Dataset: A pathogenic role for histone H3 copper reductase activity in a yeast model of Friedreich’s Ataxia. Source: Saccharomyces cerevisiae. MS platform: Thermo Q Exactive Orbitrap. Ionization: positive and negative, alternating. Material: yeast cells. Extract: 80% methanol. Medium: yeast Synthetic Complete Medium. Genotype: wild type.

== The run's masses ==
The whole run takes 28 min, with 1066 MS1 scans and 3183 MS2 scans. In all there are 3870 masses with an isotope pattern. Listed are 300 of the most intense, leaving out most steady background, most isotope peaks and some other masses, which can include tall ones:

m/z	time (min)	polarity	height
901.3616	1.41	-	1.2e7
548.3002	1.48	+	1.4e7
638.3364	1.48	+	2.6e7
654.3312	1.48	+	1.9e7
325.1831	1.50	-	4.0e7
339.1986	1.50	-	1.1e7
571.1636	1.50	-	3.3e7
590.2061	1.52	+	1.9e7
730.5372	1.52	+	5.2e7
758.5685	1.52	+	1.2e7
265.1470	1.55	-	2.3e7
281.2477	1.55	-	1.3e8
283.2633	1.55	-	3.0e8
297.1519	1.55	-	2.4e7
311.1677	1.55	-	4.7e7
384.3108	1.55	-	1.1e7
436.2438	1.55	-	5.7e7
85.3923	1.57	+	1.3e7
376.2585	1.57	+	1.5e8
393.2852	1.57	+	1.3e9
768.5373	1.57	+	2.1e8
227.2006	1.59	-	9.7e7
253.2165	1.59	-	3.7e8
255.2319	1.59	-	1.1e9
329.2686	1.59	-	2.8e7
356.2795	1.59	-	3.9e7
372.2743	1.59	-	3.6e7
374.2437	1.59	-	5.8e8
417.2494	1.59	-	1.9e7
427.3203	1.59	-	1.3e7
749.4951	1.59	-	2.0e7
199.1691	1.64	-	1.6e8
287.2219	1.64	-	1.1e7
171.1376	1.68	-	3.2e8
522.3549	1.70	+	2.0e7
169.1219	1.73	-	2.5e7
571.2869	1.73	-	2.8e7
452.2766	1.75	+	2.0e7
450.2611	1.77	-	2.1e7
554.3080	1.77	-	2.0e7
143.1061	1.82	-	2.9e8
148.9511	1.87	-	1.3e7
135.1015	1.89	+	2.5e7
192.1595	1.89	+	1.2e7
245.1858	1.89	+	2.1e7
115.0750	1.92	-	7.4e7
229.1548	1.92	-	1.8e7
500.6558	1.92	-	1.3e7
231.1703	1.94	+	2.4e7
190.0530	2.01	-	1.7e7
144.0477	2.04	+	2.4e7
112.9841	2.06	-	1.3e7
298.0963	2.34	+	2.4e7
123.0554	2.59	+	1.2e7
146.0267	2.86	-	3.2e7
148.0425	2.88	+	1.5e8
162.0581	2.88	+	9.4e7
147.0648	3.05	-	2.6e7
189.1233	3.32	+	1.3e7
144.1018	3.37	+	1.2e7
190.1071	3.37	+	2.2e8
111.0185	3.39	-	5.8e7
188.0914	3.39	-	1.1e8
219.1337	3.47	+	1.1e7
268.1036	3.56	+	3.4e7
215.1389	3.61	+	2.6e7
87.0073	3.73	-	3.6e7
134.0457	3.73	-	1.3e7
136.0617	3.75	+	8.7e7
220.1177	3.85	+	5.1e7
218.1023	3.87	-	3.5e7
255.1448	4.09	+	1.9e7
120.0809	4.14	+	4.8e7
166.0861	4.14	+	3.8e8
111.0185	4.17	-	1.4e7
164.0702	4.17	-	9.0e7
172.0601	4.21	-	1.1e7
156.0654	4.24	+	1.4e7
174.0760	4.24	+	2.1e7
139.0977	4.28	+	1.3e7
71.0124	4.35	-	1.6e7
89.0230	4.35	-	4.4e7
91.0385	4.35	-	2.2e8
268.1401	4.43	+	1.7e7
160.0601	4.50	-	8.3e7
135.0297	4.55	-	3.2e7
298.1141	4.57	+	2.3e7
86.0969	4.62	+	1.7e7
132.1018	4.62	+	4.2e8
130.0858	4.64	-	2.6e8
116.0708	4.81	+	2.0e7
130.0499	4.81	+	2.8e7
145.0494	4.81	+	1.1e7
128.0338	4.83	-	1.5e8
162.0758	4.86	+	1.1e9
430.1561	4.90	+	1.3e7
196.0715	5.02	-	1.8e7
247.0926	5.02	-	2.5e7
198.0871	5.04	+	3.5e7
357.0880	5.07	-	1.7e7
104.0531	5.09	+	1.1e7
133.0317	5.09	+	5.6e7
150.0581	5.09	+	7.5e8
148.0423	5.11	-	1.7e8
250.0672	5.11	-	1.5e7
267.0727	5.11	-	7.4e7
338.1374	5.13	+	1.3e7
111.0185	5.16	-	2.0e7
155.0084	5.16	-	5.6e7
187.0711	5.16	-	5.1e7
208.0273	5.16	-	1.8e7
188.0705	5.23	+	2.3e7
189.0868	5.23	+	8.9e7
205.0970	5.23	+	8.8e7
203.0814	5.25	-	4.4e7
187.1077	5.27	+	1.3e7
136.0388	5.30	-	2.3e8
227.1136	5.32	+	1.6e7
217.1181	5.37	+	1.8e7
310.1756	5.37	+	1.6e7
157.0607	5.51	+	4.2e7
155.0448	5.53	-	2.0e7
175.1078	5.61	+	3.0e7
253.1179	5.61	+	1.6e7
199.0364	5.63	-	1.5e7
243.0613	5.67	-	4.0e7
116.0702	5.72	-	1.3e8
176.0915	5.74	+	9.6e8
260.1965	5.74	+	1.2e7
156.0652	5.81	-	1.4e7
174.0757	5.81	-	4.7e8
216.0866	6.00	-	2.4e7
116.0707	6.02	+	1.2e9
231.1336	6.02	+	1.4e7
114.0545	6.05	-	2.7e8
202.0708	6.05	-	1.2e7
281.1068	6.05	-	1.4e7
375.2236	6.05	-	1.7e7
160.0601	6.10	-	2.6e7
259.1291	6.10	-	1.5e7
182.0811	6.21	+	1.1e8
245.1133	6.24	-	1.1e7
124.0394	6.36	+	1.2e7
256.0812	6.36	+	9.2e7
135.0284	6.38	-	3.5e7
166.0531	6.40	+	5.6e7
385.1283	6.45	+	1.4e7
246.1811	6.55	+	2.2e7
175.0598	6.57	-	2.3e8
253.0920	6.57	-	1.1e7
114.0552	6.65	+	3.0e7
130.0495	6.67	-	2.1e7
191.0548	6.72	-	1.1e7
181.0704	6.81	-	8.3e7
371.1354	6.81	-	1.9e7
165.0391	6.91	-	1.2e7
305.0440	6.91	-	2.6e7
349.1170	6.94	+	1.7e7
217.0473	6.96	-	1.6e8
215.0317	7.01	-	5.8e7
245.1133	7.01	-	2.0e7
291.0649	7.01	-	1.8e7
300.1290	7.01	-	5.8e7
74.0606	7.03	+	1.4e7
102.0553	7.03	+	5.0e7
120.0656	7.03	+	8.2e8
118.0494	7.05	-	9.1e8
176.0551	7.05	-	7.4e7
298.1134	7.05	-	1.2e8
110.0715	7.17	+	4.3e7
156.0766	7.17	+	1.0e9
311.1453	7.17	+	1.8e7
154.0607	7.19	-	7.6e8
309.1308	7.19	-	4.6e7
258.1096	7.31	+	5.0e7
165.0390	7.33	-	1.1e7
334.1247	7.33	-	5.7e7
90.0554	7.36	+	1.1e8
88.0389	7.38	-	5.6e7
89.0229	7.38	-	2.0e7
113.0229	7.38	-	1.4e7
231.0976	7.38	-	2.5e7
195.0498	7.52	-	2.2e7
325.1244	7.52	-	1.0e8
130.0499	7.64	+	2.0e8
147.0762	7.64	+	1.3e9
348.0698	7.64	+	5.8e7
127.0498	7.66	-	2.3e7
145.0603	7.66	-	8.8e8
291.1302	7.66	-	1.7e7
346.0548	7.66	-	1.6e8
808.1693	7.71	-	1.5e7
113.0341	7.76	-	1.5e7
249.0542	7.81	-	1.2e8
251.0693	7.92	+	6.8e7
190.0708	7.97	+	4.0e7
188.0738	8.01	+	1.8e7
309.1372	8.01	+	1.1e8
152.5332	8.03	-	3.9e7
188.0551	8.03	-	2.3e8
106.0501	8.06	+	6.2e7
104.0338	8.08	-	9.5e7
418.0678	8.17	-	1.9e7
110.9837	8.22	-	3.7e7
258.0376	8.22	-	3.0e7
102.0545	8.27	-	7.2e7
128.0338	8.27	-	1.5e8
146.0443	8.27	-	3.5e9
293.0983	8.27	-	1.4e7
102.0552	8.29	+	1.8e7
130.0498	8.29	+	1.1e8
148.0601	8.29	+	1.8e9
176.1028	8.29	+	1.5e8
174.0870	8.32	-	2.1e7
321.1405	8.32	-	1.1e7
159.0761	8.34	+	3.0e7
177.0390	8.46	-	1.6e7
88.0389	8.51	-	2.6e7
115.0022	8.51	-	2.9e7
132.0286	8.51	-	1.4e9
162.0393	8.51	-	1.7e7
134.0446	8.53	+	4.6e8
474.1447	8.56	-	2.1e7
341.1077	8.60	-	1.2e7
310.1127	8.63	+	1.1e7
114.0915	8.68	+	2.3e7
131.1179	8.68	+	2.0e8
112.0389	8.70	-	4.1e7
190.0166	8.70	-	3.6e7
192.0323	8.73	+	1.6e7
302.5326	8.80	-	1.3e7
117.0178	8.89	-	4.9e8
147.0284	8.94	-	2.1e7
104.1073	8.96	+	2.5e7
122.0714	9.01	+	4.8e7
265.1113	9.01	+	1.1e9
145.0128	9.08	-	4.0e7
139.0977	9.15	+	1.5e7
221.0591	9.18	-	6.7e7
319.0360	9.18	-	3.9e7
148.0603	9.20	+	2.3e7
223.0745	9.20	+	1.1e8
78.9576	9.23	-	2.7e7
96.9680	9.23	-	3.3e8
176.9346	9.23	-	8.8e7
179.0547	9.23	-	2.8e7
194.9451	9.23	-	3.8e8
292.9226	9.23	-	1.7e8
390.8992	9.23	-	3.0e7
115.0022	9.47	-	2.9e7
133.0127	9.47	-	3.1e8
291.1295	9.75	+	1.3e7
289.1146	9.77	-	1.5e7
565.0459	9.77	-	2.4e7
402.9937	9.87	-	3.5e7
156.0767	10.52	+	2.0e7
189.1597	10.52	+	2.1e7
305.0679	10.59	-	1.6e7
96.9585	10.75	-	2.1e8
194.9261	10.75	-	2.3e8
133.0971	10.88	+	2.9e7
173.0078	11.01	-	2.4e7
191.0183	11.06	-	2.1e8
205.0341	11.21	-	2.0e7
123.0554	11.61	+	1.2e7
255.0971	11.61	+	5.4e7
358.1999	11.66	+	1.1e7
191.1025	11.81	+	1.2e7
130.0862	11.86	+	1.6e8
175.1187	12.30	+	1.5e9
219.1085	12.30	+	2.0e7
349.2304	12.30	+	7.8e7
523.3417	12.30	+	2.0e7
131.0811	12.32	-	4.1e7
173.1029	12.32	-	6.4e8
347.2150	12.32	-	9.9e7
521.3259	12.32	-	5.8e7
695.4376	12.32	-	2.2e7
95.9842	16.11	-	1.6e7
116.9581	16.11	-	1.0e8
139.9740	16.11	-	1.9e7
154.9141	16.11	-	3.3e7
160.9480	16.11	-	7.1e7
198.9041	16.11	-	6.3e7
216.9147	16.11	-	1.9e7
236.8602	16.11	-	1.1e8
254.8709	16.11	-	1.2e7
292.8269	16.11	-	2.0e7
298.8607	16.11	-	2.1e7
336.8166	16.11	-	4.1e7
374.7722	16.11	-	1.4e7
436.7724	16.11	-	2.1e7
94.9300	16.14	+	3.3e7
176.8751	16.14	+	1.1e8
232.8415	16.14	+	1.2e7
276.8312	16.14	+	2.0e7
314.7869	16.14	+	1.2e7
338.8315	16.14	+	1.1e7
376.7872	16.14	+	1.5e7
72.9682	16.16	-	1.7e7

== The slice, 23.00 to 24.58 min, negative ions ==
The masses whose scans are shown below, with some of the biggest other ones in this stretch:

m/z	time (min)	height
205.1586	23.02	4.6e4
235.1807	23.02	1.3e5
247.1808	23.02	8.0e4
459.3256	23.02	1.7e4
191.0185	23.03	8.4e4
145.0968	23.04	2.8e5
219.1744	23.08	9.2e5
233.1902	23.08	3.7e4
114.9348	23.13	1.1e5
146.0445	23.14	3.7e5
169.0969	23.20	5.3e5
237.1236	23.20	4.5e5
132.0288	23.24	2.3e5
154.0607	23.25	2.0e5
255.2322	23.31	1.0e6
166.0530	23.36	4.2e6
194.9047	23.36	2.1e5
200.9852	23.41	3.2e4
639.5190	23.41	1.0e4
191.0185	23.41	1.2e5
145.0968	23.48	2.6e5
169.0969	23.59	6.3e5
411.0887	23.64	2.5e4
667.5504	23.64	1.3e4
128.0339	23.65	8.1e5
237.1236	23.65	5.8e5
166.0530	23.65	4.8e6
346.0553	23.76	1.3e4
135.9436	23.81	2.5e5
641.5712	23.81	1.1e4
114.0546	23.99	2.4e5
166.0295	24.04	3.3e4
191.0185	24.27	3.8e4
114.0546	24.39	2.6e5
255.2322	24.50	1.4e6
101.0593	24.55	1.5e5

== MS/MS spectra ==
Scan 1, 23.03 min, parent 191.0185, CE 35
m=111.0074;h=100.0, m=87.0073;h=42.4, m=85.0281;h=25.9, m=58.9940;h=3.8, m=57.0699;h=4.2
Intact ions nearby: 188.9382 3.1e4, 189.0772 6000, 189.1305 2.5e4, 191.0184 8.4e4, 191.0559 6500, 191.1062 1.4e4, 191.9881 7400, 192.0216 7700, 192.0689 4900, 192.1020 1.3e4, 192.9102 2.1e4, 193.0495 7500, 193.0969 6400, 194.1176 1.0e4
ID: [M-H]- of C6H8O7, probably Citric acid, O=C(O)CC(O)(CC(=O)O)C(=O)O. Class: Carboxylic acids and derivatives. A better scan would help confirm this.
Annotated peaks: 111.0074 C5H3O3- (loss of CH4O4)
Structure candidates for C6H8O7 [M-H]-, most likely first: Citric acid, O=C(O)CC(O)(CC(=O)O)C(=O)O, p=0.86; not listed, p=0.14

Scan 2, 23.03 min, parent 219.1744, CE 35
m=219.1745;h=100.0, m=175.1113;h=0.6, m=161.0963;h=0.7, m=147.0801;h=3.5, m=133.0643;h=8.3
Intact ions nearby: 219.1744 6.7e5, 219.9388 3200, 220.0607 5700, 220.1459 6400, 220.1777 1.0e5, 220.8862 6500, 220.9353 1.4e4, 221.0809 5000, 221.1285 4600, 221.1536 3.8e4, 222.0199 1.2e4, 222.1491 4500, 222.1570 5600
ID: Tentative composition C15H23O-.

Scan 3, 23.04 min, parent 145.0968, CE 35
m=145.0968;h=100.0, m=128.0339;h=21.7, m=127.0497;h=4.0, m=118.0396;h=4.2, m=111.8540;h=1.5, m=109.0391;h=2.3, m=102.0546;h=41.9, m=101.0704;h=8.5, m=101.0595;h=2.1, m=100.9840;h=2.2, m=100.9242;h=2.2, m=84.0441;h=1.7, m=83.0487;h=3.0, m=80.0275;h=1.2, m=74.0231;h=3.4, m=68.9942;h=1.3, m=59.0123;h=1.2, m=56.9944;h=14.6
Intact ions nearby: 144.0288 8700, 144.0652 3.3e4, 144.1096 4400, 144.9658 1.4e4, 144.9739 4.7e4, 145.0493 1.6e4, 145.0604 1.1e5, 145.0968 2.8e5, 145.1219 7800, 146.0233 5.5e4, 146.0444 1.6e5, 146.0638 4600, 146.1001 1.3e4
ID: Tentative composition C6H13N2O2-. This spectrum alone may not be enough to confirm it.

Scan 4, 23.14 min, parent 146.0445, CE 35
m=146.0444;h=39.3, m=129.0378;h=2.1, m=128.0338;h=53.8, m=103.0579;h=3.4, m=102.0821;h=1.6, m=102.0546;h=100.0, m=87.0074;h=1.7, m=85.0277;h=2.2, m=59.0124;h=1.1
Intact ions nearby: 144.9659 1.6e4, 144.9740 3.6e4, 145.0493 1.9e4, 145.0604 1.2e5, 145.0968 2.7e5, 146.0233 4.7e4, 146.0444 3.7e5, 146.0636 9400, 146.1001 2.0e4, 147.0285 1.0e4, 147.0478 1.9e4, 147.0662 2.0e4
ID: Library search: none. No formula scored well. Precursor loses H2O to 128.0338, CO2 to 102.0546.

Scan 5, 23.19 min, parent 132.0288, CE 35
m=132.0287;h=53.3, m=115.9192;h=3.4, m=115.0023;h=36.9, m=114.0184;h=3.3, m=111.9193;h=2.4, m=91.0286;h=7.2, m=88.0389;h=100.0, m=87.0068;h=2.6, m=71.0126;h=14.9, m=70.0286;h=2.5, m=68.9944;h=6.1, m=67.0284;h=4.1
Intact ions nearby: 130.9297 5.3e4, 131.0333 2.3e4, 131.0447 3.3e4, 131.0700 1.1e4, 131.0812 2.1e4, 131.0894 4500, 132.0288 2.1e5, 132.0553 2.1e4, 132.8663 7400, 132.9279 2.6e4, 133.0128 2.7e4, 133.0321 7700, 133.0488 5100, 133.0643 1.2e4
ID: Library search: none. No formula scored well. Precursor loses NH3 to 115.0023, CO2 to 88.0389. Low-mass fragments fit 115.0023 C4H3O4-, 71.0126 C3H3O2-.

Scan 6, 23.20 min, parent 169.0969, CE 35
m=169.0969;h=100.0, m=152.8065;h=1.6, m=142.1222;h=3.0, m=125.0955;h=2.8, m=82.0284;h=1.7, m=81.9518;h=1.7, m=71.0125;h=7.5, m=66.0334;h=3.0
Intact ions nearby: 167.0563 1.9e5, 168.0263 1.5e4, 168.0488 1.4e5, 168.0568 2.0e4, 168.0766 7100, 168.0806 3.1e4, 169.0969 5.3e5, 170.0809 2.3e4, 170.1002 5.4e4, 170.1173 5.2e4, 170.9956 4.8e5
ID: Tentative composition C8H13N2O2-. This spectrum alone may not be enough to confirm it.

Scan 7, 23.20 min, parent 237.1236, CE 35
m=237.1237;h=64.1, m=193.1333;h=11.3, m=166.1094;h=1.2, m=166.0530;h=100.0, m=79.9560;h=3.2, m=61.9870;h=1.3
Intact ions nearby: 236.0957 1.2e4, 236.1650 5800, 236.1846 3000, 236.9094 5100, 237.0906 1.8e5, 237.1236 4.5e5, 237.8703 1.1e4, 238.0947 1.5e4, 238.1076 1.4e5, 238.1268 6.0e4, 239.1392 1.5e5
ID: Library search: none. Tentative formulas, best first: C12H17N2O3- 0.87. Top candidate: [M-H]- of C12H18N2O3. Precursor loses CO2 to 193.1333.

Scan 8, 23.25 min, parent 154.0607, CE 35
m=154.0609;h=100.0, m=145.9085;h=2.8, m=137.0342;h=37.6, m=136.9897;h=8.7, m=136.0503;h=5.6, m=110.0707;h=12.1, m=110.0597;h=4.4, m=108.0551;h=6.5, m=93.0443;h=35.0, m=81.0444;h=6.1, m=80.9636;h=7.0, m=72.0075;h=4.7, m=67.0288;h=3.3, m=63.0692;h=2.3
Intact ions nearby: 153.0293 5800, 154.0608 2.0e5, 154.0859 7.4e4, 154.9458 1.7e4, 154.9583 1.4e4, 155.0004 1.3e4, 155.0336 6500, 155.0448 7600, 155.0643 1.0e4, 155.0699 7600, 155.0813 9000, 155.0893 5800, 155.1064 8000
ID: Tentative composition C6H8N3O2-. This spectrum alone may not be enough to confirm it.

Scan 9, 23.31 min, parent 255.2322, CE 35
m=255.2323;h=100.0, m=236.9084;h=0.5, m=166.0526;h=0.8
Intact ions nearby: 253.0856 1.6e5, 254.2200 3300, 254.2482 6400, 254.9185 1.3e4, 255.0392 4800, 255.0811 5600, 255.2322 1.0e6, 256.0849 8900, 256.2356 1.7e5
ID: C16H31O2-; most likely C16H32O2 as [M-H]-. No structure assigned.

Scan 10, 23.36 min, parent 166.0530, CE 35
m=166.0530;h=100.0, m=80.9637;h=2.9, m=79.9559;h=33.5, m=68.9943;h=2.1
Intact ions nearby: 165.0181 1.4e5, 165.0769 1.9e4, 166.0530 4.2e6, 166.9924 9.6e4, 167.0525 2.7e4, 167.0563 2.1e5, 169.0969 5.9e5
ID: Likely inorganic or metal-containing ion. A better scan would help confirm this.

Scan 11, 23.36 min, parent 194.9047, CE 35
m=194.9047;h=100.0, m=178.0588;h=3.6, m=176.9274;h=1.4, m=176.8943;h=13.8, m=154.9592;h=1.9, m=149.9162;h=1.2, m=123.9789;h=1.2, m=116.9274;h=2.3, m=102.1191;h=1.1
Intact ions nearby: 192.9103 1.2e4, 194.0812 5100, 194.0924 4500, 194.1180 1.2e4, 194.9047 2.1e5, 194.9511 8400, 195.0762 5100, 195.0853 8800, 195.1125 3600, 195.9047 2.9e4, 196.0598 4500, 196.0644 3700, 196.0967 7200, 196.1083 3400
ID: Likely inorganic or metal-containing ion.

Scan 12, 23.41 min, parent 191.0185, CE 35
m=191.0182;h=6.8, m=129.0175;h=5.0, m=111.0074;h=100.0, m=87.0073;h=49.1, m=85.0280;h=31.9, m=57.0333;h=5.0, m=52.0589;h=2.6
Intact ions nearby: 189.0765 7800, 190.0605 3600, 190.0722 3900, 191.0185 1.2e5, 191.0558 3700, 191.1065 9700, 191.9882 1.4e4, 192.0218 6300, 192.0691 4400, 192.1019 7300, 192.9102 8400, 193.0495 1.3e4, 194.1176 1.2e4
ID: Tentative composition C6H7O7-. This spectrum alone may not be enough to confirm it.

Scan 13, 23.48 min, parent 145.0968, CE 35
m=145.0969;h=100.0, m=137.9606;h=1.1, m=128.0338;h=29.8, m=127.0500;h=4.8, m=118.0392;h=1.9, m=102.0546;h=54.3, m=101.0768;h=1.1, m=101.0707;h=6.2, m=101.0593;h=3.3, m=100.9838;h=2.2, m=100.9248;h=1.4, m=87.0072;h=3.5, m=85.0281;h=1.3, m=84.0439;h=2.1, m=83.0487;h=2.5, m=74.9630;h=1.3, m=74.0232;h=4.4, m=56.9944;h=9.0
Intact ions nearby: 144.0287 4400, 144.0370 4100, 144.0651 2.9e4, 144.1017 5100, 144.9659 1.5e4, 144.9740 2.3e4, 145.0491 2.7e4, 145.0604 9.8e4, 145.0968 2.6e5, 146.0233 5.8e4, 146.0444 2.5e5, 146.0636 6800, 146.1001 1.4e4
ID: Tentative composition C6H13N2O2-. This spectrum alone may not be enough to confirm it.

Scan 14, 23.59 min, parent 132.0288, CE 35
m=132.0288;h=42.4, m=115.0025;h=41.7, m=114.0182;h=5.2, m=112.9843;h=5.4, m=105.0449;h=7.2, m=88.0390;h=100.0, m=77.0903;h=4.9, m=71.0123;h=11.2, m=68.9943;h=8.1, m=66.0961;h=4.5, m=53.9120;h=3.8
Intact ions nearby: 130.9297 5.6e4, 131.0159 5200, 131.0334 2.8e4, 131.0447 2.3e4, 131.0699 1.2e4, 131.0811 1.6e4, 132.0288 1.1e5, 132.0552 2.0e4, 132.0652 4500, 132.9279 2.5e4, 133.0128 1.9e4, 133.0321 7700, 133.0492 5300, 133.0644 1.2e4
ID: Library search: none. No formula scored well. Precursor loses NH3 to 115.0025, CO2 to 88.0390. Low-mass fragments fit 115.0025 C4H3O4-.

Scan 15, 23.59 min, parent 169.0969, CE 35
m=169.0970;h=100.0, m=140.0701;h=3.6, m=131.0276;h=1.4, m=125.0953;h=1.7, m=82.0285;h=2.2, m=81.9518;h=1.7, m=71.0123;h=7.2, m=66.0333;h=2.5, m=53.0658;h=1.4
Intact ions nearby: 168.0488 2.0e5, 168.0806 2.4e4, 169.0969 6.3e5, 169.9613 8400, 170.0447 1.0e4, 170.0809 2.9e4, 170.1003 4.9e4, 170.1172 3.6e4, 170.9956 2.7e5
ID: Tentative composition C8H13N2O2-. This spectrum alone may not be enough to confirm it.

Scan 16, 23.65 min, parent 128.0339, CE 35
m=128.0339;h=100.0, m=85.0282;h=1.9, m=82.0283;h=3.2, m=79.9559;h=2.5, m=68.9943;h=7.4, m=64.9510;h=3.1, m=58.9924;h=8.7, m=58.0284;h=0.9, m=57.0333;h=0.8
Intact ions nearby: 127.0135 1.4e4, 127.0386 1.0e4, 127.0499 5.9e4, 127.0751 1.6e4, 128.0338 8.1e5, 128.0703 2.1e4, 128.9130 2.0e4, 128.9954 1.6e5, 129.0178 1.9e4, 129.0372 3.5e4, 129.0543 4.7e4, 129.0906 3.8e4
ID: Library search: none. No formula scored well. Precursor loses HNCO to 85.0282, CH2O2 to 82.0283. Low-mass fragments fit 57.0333 C3H5O-.

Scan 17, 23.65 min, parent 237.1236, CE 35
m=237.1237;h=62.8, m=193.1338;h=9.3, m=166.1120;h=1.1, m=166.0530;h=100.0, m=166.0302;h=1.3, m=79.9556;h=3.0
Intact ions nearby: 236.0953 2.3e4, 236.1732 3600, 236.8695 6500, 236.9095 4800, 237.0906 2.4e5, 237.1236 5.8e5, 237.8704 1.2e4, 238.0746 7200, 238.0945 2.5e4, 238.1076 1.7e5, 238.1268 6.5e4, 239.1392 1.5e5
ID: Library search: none. Tentative formulas, best first: C12H17N2O3- 0.88. Top candidate: [M-H]- of C12H18N2O3.

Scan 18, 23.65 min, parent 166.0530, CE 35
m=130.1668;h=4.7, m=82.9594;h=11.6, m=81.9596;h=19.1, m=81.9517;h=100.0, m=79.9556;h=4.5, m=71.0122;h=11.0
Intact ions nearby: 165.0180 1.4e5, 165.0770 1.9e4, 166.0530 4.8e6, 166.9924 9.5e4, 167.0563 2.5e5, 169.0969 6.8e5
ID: Likely inorganic or metal-containing ion.

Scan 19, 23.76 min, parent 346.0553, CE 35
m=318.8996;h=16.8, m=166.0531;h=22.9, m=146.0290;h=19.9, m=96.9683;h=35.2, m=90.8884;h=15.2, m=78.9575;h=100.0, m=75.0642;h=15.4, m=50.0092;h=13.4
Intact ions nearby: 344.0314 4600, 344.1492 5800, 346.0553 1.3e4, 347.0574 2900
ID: Tentatively adenosine 5'-monophosphate, Nc1ncnc2c1ncn2C1OC(COP(=O)(O)O)C(O)C1O (C10H14N5O7P, [M-H]-). Some main peaks are unassigned, so the spectrum may be mixed.

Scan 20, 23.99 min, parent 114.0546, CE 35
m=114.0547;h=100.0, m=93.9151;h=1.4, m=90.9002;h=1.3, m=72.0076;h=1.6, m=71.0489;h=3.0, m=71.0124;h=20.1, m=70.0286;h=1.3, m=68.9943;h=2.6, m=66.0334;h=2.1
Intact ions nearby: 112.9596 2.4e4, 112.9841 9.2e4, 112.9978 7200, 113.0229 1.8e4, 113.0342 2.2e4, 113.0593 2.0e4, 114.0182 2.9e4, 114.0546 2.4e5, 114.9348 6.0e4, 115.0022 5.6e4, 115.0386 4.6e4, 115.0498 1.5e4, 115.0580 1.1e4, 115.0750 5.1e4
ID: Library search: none. No formula scored well. Precursor loses HNCO to 71.0489. Low-mass fragments fit 70.0286 C3H4NO-.

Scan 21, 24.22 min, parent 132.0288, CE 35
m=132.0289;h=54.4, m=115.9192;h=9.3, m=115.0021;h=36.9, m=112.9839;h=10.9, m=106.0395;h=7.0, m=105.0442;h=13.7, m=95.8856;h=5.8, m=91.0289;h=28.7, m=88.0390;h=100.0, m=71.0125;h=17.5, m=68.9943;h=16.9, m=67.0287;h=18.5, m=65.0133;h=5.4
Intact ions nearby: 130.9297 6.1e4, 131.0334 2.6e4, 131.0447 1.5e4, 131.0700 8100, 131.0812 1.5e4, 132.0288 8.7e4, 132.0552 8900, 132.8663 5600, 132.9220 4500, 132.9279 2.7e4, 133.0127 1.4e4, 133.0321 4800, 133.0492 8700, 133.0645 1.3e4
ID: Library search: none. No formula scored well. Precursor loses NH3 to 115.0021, CO2 to 88.0390.

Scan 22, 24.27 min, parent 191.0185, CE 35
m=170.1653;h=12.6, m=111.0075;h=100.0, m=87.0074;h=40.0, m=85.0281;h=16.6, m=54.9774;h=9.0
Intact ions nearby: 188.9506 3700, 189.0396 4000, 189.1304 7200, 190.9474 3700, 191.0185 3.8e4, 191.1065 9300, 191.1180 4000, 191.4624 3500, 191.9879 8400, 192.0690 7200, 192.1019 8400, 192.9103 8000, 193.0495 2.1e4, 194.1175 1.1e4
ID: [M-H]- of C6H8O7; probably Citric acid, O=C(O)CC(O)(CC(=O)O)C(=O)O or a near isomer.
Annotated peaks: 111.0075 C5H3O3- (loss of CH4O4)
Structure candidates for C6H8O7 [M-H]-, most likely first: Citric acid, O=C(O)CC(O)(CC(=O)O)C(=O)O, p=0.44; 2-(dioxiran-3-ylmethyl)-2-hydroxybutanedioic acid, O=C(O)CC(O)(CC1OO1)C(=O)O, p=0.04; not listed, p=0.52

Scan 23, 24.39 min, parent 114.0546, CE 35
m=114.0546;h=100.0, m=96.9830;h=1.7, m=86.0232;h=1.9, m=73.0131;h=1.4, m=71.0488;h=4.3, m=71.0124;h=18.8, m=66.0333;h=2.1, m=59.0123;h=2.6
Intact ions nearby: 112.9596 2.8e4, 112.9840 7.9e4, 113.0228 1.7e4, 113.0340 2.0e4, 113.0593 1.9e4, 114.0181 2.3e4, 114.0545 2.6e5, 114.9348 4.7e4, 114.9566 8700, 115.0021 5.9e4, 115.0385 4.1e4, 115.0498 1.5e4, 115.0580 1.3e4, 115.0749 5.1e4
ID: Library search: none. No formula scored well. Precursor loses C2H4 to 86.0232, HNCO to 71.0488.

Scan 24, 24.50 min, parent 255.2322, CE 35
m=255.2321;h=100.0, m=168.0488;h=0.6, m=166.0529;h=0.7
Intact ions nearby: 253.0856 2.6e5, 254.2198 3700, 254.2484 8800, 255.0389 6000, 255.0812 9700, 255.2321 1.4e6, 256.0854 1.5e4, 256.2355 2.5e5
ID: Tentative composition C16H31O2-.

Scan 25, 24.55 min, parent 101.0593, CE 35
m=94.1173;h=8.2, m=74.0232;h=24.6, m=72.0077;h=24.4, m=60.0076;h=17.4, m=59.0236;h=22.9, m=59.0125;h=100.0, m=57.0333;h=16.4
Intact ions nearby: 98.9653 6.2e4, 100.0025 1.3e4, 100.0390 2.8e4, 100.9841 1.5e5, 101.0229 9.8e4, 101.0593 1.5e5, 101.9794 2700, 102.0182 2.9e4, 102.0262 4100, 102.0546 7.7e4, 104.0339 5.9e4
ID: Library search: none. No formula scored well. Precursor loses C3H6 to 59.0125. Low-mass fragments fit 57.0333 C3H5O-. The spectrum may be mixed.

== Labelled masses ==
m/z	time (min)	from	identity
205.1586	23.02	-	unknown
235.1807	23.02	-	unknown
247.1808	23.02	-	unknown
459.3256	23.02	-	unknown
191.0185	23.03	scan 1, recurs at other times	likely Citric acid, C6H8O7 [M-H]- (perhaps background, or a peak's tail)
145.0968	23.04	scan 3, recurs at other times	tentatively C6H13N2O2- (perhaps background, or a peak's tail)
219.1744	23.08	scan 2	tentatively C15H23O-
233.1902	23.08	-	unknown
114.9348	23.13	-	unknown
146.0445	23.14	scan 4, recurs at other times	unknown (perhaps background, or a peak's tail)
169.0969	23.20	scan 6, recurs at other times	tentatively C8H13N2O2- (perhaps background, or a peak's tail)
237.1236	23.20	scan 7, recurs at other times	unknown (perhaps background, or a peak's tail)
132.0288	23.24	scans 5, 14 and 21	unknown
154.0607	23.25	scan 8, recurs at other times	tentatively C6H8N3O2- (perhaps background, or a peak's tail)
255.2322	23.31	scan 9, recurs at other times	probably C16H32O2 [M-H]- (perhaps background, or a peak's tail)
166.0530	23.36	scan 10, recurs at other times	probably an inorganic or metal-containing ion (perhaps background, or a peak's tail)
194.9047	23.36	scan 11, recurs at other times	probably an inorganic or metal-containing ion (perhaps background, or a peak's tail)
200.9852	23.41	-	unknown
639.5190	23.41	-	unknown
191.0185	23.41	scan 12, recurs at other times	tentatively C6H7O7- (perhaps background, or a peak's tail)
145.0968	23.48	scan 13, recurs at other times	tentatively C6H13N2O2- (perhaps background, or a peak's tail)
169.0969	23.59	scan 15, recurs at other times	tentatively C8H13N2O2- (perhaps background, or a peak's tail)
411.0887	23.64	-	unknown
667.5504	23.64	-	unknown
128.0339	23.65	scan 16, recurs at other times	unknown (perhaps background, or a peak's tail)
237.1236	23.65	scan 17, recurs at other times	unknown (perhaps background, or a peak's tail)
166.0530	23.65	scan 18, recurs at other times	probably an inorganic or metal-containing ion (perhaps background, or a peak's tail)
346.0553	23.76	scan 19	tentatively adenosine 5'-monophosphate, C10H14N5O7P [M-H]- (the spectrum may be mixed)
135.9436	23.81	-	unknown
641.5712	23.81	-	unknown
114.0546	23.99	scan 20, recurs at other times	unknown (perhaps background, or a peak's tail)
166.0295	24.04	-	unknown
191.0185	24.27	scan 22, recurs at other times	likely Citric acid or an isomer, C6H8O7 [M-H]- (perhaps background, or a peak's tail)
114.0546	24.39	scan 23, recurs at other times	unknown (perhaps background, or a peak's tail)
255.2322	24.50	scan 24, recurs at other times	tentatively C16H31O2- (perhaps background, or a peak's tail)
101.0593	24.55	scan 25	unknown